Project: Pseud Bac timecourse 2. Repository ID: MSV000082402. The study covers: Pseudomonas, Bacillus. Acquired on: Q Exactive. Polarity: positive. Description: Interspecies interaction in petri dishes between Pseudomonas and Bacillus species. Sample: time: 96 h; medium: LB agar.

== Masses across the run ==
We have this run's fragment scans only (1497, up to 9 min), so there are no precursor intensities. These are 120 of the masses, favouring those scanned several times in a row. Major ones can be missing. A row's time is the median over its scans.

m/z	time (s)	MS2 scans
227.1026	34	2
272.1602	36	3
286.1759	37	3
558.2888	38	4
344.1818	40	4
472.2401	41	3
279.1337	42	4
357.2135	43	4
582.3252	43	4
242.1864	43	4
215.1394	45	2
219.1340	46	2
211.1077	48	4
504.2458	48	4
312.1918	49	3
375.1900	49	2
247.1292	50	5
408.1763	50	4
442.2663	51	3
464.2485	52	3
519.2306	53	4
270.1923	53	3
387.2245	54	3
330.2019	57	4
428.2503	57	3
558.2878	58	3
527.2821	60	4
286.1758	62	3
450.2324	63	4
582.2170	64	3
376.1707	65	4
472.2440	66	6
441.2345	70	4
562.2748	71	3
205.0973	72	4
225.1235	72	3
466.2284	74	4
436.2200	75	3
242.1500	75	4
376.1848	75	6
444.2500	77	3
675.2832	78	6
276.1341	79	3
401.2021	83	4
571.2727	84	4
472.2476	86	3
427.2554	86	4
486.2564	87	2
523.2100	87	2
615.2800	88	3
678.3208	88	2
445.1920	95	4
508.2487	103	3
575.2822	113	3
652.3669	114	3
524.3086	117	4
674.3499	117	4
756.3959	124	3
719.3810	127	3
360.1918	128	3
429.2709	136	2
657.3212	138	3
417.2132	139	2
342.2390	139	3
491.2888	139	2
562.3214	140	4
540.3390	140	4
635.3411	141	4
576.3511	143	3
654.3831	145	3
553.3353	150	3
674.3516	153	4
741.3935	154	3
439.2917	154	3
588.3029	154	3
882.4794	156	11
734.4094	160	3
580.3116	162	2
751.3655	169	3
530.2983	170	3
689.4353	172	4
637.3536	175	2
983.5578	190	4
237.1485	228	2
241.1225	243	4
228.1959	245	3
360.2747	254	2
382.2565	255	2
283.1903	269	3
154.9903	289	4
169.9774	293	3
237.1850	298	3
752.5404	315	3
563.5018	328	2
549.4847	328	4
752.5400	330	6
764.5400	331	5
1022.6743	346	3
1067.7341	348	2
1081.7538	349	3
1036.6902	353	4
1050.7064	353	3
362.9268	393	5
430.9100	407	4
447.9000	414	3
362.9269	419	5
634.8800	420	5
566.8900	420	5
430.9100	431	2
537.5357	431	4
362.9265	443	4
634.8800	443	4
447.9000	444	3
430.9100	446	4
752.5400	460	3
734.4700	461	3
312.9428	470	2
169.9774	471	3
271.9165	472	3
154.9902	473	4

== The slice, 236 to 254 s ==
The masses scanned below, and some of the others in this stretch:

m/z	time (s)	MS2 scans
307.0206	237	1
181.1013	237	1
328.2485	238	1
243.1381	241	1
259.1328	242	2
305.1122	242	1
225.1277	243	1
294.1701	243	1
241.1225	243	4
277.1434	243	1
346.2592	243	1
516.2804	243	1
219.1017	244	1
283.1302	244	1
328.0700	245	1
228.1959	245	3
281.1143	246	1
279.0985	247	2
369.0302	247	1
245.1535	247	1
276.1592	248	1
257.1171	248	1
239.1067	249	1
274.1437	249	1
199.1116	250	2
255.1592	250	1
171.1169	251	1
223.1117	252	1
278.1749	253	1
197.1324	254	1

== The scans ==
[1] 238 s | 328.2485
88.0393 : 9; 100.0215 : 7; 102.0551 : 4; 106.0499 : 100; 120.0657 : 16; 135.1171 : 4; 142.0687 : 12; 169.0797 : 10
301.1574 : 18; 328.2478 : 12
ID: Ion C18H34NO4+, likely [M+H]+ of C18H33NO4; structure open. Class: Carboxylic acids and derivatives.
Annotated peaks:
  88.0393: C3H6NO2+
  102.0551: C4H8NO2+
  106.0499: C3H8NO3+
  120.0657: C4H10NO3+
  135.1171: C10H15+
  328.2478: precursor

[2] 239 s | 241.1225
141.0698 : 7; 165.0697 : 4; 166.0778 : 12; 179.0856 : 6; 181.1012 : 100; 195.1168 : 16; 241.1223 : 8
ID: Composition C16H17O2+; not identified further.
Annotated peaks:
  141.0698: C11H9+
  165.0697: C13H9+ (C3H8O2 lost)
  166.0778: C13H10+•
  179.0856: C14H11+ (C2H6O2 lost)
  181.1012: C14H13+ (C2H4O2 lost)
  195.1168: C15H15+ (CH2O2 lost)
  241.1223: precursor

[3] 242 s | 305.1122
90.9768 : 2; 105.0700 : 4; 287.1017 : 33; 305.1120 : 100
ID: Best ion formula, uncertain: C14H14N6NaO+. This ion alone may not settle the call.
Annotated peaks:
  105.0700: C8H9+
  287.1017: C14H12N6Na+ (H2O lost)
  305.1120: precursor

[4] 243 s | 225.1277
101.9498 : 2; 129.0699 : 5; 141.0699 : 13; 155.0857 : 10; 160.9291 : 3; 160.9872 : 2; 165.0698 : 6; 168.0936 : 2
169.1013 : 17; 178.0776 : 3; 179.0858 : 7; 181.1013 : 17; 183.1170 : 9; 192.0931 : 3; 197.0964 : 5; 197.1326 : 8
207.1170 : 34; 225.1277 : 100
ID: Composition C16H17O+; not identified further.
Annotated peaks:
  129.0699: C10H9+ (C6H8O lost)
  141.0699: C11H9+ (C5H8O lost)
  155.0857: C12H11+ (C4H6O lost)
  165.0698: C13H9+ (C3H8O lost)
  169.1013: C13H13+ (C3H4O lost)
  179.0858: C14H11+ (C2H6O lost)
  181.1013: C14H13+ (C2H4O lost)
  183.1170: C14H15+ (C2H2O lost)
  192.0931: C15H12+•
  197.0964: C14H13O+ (C2H4 lost)
  197.1326: C15H17+ (CO lost)
  207.1170: C16H15+ (H2O lost)
  225.1277: precursor

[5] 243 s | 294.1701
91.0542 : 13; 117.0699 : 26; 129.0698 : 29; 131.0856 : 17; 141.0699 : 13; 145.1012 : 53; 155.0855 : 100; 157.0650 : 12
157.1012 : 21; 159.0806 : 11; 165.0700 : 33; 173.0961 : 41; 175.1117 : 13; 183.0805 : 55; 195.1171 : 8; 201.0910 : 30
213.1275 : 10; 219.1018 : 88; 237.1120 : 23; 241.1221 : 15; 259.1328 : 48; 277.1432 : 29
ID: Ion C16H24NO4+, likely [M+NH4]+ of C16H20O4; structure open.
Annotated peaks:
  91.0542: C7H7+
  117.0699: C9H9+
  129.0698: C10H9+
  131.0856: C10H11+
  141.0699: C11H9+
  145.1012: C11H13+
  155.0855: C12H11+
  157.0650: C11H9O+
  157.1012: C12H13+
  159.0806: C11H11O+
  165.0700: C13H9+
  173.0961: C12H13O+
  175.1117: C12H15O+
  183.0805: C13H11O+
  195.1171: C15H15+
  201.0910: C13H13O2+
  213.1275: C15H17O+
  219.1018: C13H15O3+ (C3H9NO lost)
  237.1120: C13H17O4+ (C3H7N lost)
  241.1221: C16H17O2+ (2 H2O + NH3 lost)
  259.1328: C16H19O3+ (H2O + NH3 lost)
  277.1432: C16H21O4+ (NH3 lost)

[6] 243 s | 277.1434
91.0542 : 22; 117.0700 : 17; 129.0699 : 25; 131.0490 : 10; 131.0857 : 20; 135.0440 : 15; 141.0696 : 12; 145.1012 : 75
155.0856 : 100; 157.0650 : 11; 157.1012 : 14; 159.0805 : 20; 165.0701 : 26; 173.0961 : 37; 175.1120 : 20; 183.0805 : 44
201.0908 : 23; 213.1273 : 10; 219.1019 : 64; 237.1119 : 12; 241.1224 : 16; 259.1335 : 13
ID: Comes out with scan 5, and together they fit one molecule, C16H20O4, as [M+NH4]+ there and [M+H]+ here. So this ion is probably C16H21O4+.
Annotated peaks:
  91.0542: C7H7+
  117.0700: C9H9+
  129.0699: C10H9+
  131.0490: C9H7O+
  131.0857: C10H11+
  135.0440: C8H7O2+
  141.0696: C11H9+
  145.1012: C11H13+
  155.0856: C12H11+
  157.0650: C11H9O+
  157.1012: C12H13+
  159.0805: C11H11O+
  165.0701: C13H9+
  173.0961: C12H13O+
  175.1120: C12H15O+
  183.0805: C13H11O+
  201.0908: C13H13O2+ (C3H8O2 lost)
  213.1273: C15H17O+ (CH2O2 + H2O lost)
  219.1019: C13H15O3+ (C3H6O lost)
  237.1119: C13H17O4+ (C3H4 lost)
  241.1224: C16H17O2+ (2 H2O lost)
  259.1335: C16H19O3+ (H2O lost)

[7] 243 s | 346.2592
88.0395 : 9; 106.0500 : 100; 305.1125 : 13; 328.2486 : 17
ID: Ion C18H36NO5+, likely [M+H]+ of C18H35NO5; structure open. Class: Carboxylic acids and derivatives.
Annotated peaks:
  88.0395: C3H6NO2+
  106.0500: C3H8NO3+
  328.2486: C18H34NO4+ (H2O lost)

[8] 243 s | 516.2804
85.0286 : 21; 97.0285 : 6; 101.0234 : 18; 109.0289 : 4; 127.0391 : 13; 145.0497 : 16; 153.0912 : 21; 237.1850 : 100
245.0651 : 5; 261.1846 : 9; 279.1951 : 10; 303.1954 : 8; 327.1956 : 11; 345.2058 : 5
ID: Ion C25H42NO10+, likely [M+NH4]+ of C25H38O10; structure open.
Annotated peaks:
  85.0286: C4H5O2+
  97.0285: C5H5O2+
  101.0234: C4H5O3+
  109.0289: C6H5O2+
  127.0391: C6H7O3+
  145.0497: C6H9O4+
  153.0912: C9H13O2+
  237.1850: C15H25O2+
  245.0651: C10H13O7+
  261.1846: C17H25O2+
  279.1951: C17H27O3+
  303.1954: C19H27O3+

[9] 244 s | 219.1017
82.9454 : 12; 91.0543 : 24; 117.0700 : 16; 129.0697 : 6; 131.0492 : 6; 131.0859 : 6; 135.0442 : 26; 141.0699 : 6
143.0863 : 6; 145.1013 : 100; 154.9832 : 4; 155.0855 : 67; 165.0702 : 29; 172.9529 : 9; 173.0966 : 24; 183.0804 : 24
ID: Composition C13H15O3+; not identified further.
Annotated peaks:
  91.0543: C7H7+
  117.0700: C9H9+
  129.0697: C10H9+ (C3H6O3 lost)
  131.0492: C9H7O+ (C4H8O2 lost)
  131.0859: C10H11+ (C3H4O3 lost)
  135.0442: C8H7O2+ (C5H8O lost)
  141.0699: C11H9+ (C2H6O3 lost)
  143.0863: C11H11+ (C2H4O3 lost)
  145.1013: C11H13+ (C2H2O3 lost)
  155.0855: C12H11+ (CH2O2 + H2O lost)
  165.0702: C13H9+ (3 H2O lost)
  173.0966: C12H13O+ (CH2O2 lost)
  183.0804: C13H11O+ (2 H2O lost)

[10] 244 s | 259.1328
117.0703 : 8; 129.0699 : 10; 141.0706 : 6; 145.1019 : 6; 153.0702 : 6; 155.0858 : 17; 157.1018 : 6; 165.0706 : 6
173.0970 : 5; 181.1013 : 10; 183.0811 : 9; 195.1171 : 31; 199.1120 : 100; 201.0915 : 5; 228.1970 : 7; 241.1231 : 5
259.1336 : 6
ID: Appears at about the same time as scan 5, and together they fit one molecule, C16H20O4, as [M+NH4]+ there and [M+H-H2O]+ here. That would make the ion C16H19O3+.
Annotated peaks:
  117.0703: C9H9+
  129.0699: C10H9+
  141.0706: C11H9+
  145.1019: C11H13+
  153.0702: C12H9+
  155.0858: C12H11+
  157.1018: C12H13+
  165.0706: C13H9+
  173.0970: C12H13O+ (C4H6O2 lost)
  181.1013: C14H13+ (C2H6O3 lost)
  183.0811: C13H11O+ (C3H8O2 lost)
  195.1171: C15H15+ (CH2O2 + H2O lost)
  199.1120: C14H15O+ (C2H4O2 lost)
  201.0915: C13H13O2+ (C3H6O lost)
  241.1231: C16H17O2+ (H2O lost)
  259.1336: precursor

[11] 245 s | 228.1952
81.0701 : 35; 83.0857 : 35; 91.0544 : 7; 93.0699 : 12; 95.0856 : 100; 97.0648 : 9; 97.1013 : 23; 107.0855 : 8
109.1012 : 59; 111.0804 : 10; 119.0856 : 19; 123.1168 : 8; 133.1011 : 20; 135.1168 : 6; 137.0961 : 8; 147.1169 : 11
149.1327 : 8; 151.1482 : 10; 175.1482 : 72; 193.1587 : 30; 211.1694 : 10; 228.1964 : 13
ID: Composition C13H26NO2+; not identified further. Class: Fatty Acyls.
Annotated peaks:
  81.0701: C6H9+
  83.0857: C6H11+
  91.0544: C7H7+
  93.0699: C7H9+
  95.0856: C7H11+
  97.0648: C6H9O+
  97.1013: C7H13+
  107.0855: C8H11+
  109.1012: C8H13+
  111.0804: C7H11O+
  119.0856: C9H11+
  123.1168: C9H15+
  133.1011: C10H13+
  135.1168: C10H15+
  147.1169: C11H15+
  149.1327: C11H17+
  151.1482: C11H19+ (C2H7NO2 lost)
  175.1482: C13H19+ (2 H2O + NH3 lost)
  193.1587: C13H21O+ (H2O + NH3 lost)
  211.1694: C13H23O2+ (NH3 lost)
  228.1964: precursor

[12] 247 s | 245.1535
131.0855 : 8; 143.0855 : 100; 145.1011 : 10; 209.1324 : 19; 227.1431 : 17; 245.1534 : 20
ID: Composition C16H21O2+; not identified further.
Annotated peaks:
  131.0855: C10H11+
  143.0855: C11H11+
  145.1011: C11H13+
  209.1324: C16H17+ (2 H2O lost)
  227.1431: C16H19O+ (H2O lost)
  245.1534: precursor

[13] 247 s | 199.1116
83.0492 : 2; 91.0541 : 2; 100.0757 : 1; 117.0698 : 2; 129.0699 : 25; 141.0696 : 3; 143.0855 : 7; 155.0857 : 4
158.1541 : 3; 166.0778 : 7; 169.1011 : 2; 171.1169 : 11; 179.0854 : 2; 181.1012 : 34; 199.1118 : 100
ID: Composition C14H15O+; not identified further.
Annotated peaks:
  83.0492: C5H7O+
  91.0541: C7H7+
  117.0698: C9H9+ (C5H6O lost)
  129.0699: C10H9+ (C4H6O lost)
  141.0696: C11H9+ (C3H6O lost)
  143.0855: C11H11+ (C3H4O lost)
  155.0857: C12H11+ (C2H4O lost)
  166.0778: C13H10+•
  169.1011: C13H13+ (CH2O lost)
  171.1169: C13H15+ (CO lost)
  181.1012: C14H13+ (H2O lost)
  199.1118: precursor

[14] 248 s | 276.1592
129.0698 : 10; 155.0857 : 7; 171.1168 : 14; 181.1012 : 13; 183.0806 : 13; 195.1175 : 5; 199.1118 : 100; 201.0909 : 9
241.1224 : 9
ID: Ion C16H22NO3+, likely [M+NH4]+ of C16H18O3; structure open.
Annotated peaks:
  129.0698: C10H9+
  155.0857: C12H11+
  171.1168: C13H15+
  181.1012: C14H13+
  183.0806: C13H11O+
  195.1175: C15H15+
  199.1118: C14H15O+ (C2H7NO2 lost)
  201.0909: C13H13O2+ (C3H9NO lost)
  241.1224: C16H17O2+ (H2O + NH3 lost)

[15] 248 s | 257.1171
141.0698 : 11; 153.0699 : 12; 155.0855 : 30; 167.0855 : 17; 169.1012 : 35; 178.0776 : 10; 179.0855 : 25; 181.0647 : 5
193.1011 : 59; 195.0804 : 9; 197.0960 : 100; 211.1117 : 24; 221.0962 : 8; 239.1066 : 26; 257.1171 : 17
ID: Composition C16H17O3+; not identified further.
Annotated peaks:
  141.0698: C11H9+
  153.0699: C12H9+
  155.0855: C12H11+
  167.0855: C13H11+ (C3H6O3 lost)
  169.1012: C13H13+ (C3H4O3 lost)
  179.0855: C14H11+ (C2H6O3 lost)
  181.0647: C13H9O+ (C3H8O2 lost)
  193.1011: C15H13+ (CH2O2 + H2O lost)
  195.0804: C14H11O+ (C2H6O2 lost)
  197.0960: C14H13O+ (C2H4O2 lost)
  211.1117: C15H15O+ (CH2O2 lost)
  221.0962: C16H13O+ (2 H2O lost)
  239.1066: C16H15O2+ (H2O lost)
  257.1171: precursor
Candidates, with the chance of each:
  2-(6-oxo-7,8,9,10-tetrahydrophenanthren-8a-yl)acetic acid, O=C(O)CC12CCC(=O)C=C1c1ccccc1CC2 as [M+H]+ 7%
  3-[1-(2-carboxyethyl)-4H-naphthalen-1-yl]propanoic acid, O=C(O)CCC1(CCC(=O)O)C=CCc2ccccc21 as [M+H-H2O]+ 4%
  2-(4-methyl-1,2-dihydrobenzo[f]isochromen-4-yl)acetic acid, CC1(CC(=O)O)OCCc2c1ccc1ccccc21 as [M+H]+ 4%
  O=C(O)CC1CC2CCc3ccccc3C2=CC1=O as [M+H]+ 3%
  something else 82%

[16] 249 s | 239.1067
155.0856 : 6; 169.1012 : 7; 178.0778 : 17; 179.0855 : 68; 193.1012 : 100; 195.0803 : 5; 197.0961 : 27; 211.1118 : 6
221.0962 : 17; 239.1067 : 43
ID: Composition C16H15O2+; not identified further.
Annotated peaks:
  155.0856: C12H11+ (C4H4O2 lost)
  169.1012: C13H13+ (C3H2O2 lost)
  178.0778: C14H10+•
  179.0855: C14H11+ (C2H4O2 lost)
  193.1012: C15H13+ (CH2O2 lost)
  195.0803: C14H11O+ (C2H4O lost)
  197.0961: C14H13O+ (C2H2O lost)
  211.1118: C15H15O+ (CO lost)
  221.0962: C16H13O+ (H2O lost)
  239.1067: precursor

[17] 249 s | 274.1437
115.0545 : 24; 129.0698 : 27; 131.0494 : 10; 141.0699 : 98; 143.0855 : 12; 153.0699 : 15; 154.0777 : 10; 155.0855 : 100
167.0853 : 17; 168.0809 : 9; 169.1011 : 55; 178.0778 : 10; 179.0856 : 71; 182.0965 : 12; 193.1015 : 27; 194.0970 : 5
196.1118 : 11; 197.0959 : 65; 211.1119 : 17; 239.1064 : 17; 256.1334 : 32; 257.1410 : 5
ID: Composition C16H20NO3+; not identified further.
Annotated peaks:
  115.0545: C9H7+
  129.0698: C10H9+
  131.0494: C9H7O+
  141.0699: C11H9+
  143.0855: C11H11+
  153.0699: C12H9+
  154.0777: C12H10+•
  155.0855: C12H11+
  167.0853: C13H11+
  168.0809: C12H10N+
  169.1011: C13H13+
  179.0856: C14H11+
  182.0965: C13H12N+ (C3H8O3 lost)
  193.1015: C15H13+
  194.0970: C14H12N+
  196.1118: C14H14N+ (C2H6O3 lost)
  197.0959: C14H13O+ (C2H7NO2 lost)
  211.1119: C15H15O+ (CH5NO2 lost)
  239.1064: C16H15O2+ (H2O + NH3 lost)
  256.1334: C16H18NO2+ (H2O lost)

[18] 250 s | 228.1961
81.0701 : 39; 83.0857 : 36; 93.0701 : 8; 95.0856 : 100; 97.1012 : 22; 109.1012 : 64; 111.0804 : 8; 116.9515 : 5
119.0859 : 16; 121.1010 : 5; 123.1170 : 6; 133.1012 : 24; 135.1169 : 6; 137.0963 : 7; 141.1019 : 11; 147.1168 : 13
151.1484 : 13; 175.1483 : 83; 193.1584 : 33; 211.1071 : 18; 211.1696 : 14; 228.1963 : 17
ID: Composition C13H26NO2+; not identified further. Class: Fatty Acyls.
Annotated peaks:
  81.0701: C6H9+
  83.0857: C6H11+
  93.0701: C7H9+
  95.0856: C7H11+
  97.1012: C7H13+
  109.1012: C8H13+
  111.0804: C7H11O+
  119.0859: C9H11+
  121.1010: C9H13+
  123.1170: C9H15+
  133.1012: C10H13+
  135.1169: C10H15+
  147.1168: C11H15+
  151.1484: C11H19+ (C2H7NO2 lost)
  175.1483: C13H19+ (2 H2O + NH3 lost)
  193.1584: C13H21O+ (H2O + NH3 lost)
  211.1696: C13H23O2+ (NH3 lost)
  228.1963: precursor

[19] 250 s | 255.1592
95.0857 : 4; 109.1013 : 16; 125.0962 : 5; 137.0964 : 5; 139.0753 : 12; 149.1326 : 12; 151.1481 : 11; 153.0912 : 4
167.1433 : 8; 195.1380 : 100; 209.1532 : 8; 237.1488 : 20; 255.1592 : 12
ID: Composition C14H23O4+; not identified further.
Annotated peaks:
  95.0857: C7H11+
  109.1013: C8H13+
  125.0962: C8H13O+
  137.0964: C9H13O+
  139.0753: C8H11O2+
  149.1326: C11H17+
  151.1481: C11H19+
  153.0912: C9H13O2+
  167.1433: C11H19O+ (C3H4O3 lost)
  195.1380: C12H19O2+ (C2H4O2 lost)
  209.1532: C13H21O2+ (CH2O2 lost)
  237.1488: C14H21O3+ (H2O lost)
  255.1592: precursor

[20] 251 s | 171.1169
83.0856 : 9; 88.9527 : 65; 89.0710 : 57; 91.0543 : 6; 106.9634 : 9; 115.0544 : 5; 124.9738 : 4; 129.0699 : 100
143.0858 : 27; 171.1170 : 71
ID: Composition C13H15+; not identified further. May be an in-source fragment.
Annotated peaks:
  83.0856: C6H11+ (C7H4 lost)
  91.0543: C7H7+ (C6H8 lost)
  115.0544: C9H7+ (C4H8 lost)
  129.0699: C10H9+ (C3H6 lost)
  143.0858: C11H11+ (C2H4 lost)
  171.1170: precursor

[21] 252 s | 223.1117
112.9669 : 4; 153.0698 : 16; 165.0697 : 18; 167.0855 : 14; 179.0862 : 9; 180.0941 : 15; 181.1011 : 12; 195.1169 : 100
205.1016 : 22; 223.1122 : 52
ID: Composition C16H15O+; not identified further.
Annotated peaks:
  153.0698: C12H9+ (C4H6O lost)
  165.0697: C13H9+ (C3H6O lost)
  167.0855: C13H11+ (C3H4O lost)
  179.0862: C14H11+ (C2H4O lost)
  180.0941: C14H12+•
  181.1011: C14H13+ (C2H2O lost)
  195.1169: C15H15+ (CO lost)
  205.1016: C16H13+ (H2O lost)
  223.1122: precursor

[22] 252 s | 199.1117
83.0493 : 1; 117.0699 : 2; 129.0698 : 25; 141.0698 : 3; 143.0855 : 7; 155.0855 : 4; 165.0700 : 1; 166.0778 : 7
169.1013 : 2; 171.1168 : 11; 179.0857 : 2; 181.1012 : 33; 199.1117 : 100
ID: Composition C14H15O+; not identified further.
Annotated peaks:
  83.0493: C5H7O+
  117.0699: C9H9+ (C5H6O lost)
  129.0698: C10H9+ (C4H6O lost)
  141.0698: C11H9+ (C3H6O lost)
  143.0855: C11H11+ (C3H4O lost)
  155.0855: C12H11+ (C2H4O lost)
  165.0700: C13H9+
  166.0778: C13H10+•
  169.1013: C13H13+ (CH2O lost)
  171.1168: C13H15+ (CO lost)
  181.1012: C14H13+ (H2O lost)
  199.1117: precursor

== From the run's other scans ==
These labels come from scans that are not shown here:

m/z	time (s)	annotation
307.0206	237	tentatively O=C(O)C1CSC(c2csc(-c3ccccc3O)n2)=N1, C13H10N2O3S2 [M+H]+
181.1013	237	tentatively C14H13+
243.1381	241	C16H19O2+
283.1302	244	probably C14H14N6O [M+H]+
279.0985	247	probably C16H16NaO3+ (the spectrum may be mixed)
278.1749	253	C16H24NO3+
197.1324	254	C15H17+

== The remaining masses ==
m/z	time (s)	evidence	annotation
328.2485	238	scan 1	probably C18H33NO4 [M+H]+
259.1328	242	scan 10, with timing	probably [M+H-H2O]+ of the molecule that gives 294.1701 (C16H20O4)
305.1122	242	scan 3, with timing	probably [M+Na]+ of the molecule that gives 283.1302 (C14H14N6O)
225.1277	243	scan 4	C16H17O+
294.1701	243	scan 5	probably C16H20O4 [M+NH4]+
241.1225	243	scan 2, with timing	probably [M+H-2H2O]+ of the molecule that gives 294.1701 (C16H20O4)
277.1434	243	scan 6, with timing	probably [M+H]+ of the molecule that gives 294.1701 (C16H20O4)
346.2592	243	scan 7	probably C18H35NO5 [M+H]+
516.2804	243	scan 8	probably C25H38O10 [M+NH4]+
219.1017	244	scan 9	C13H15O3+
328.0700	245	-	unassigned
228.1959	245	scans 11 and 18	C13H26NO2+
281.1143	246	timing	probably [M+Na]+ of the molecule that gives 276.1592 (C16H18O3)
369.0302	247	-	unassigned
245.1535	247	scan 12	C16H21O2+
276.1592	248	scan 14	probably C16H18O3 [M+NH4]+
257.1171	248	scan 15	C16H17O3+
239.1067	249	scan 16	C16H15O2+
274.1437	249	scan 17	C16H20NO3+
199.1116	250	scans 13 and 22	C14H15O+
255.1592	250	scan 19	C14H23O4+
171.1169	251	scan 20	probably C13H15+
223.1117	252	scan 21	C16H15O+

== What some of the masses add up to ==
- At 243 s, 4 masses probably come from one molecule, C16H20O4: 294.1701 [M+NH4]+, 277.1434 [M+H]+, 259.1328 [M+H-H2O]+ and 241.1225 [M+H-2H2O]+.
- At 244 s, 2 masses probably come from one molecule, C14H14N6O: 283.1302 [M+H]+ and 305.1122 [M+Na]+.
- At 248 s, 2 masses probably come from one molecule, C16H18O3: 276.1592 [M+NH4]+ and 281.1143 [M+Na]+.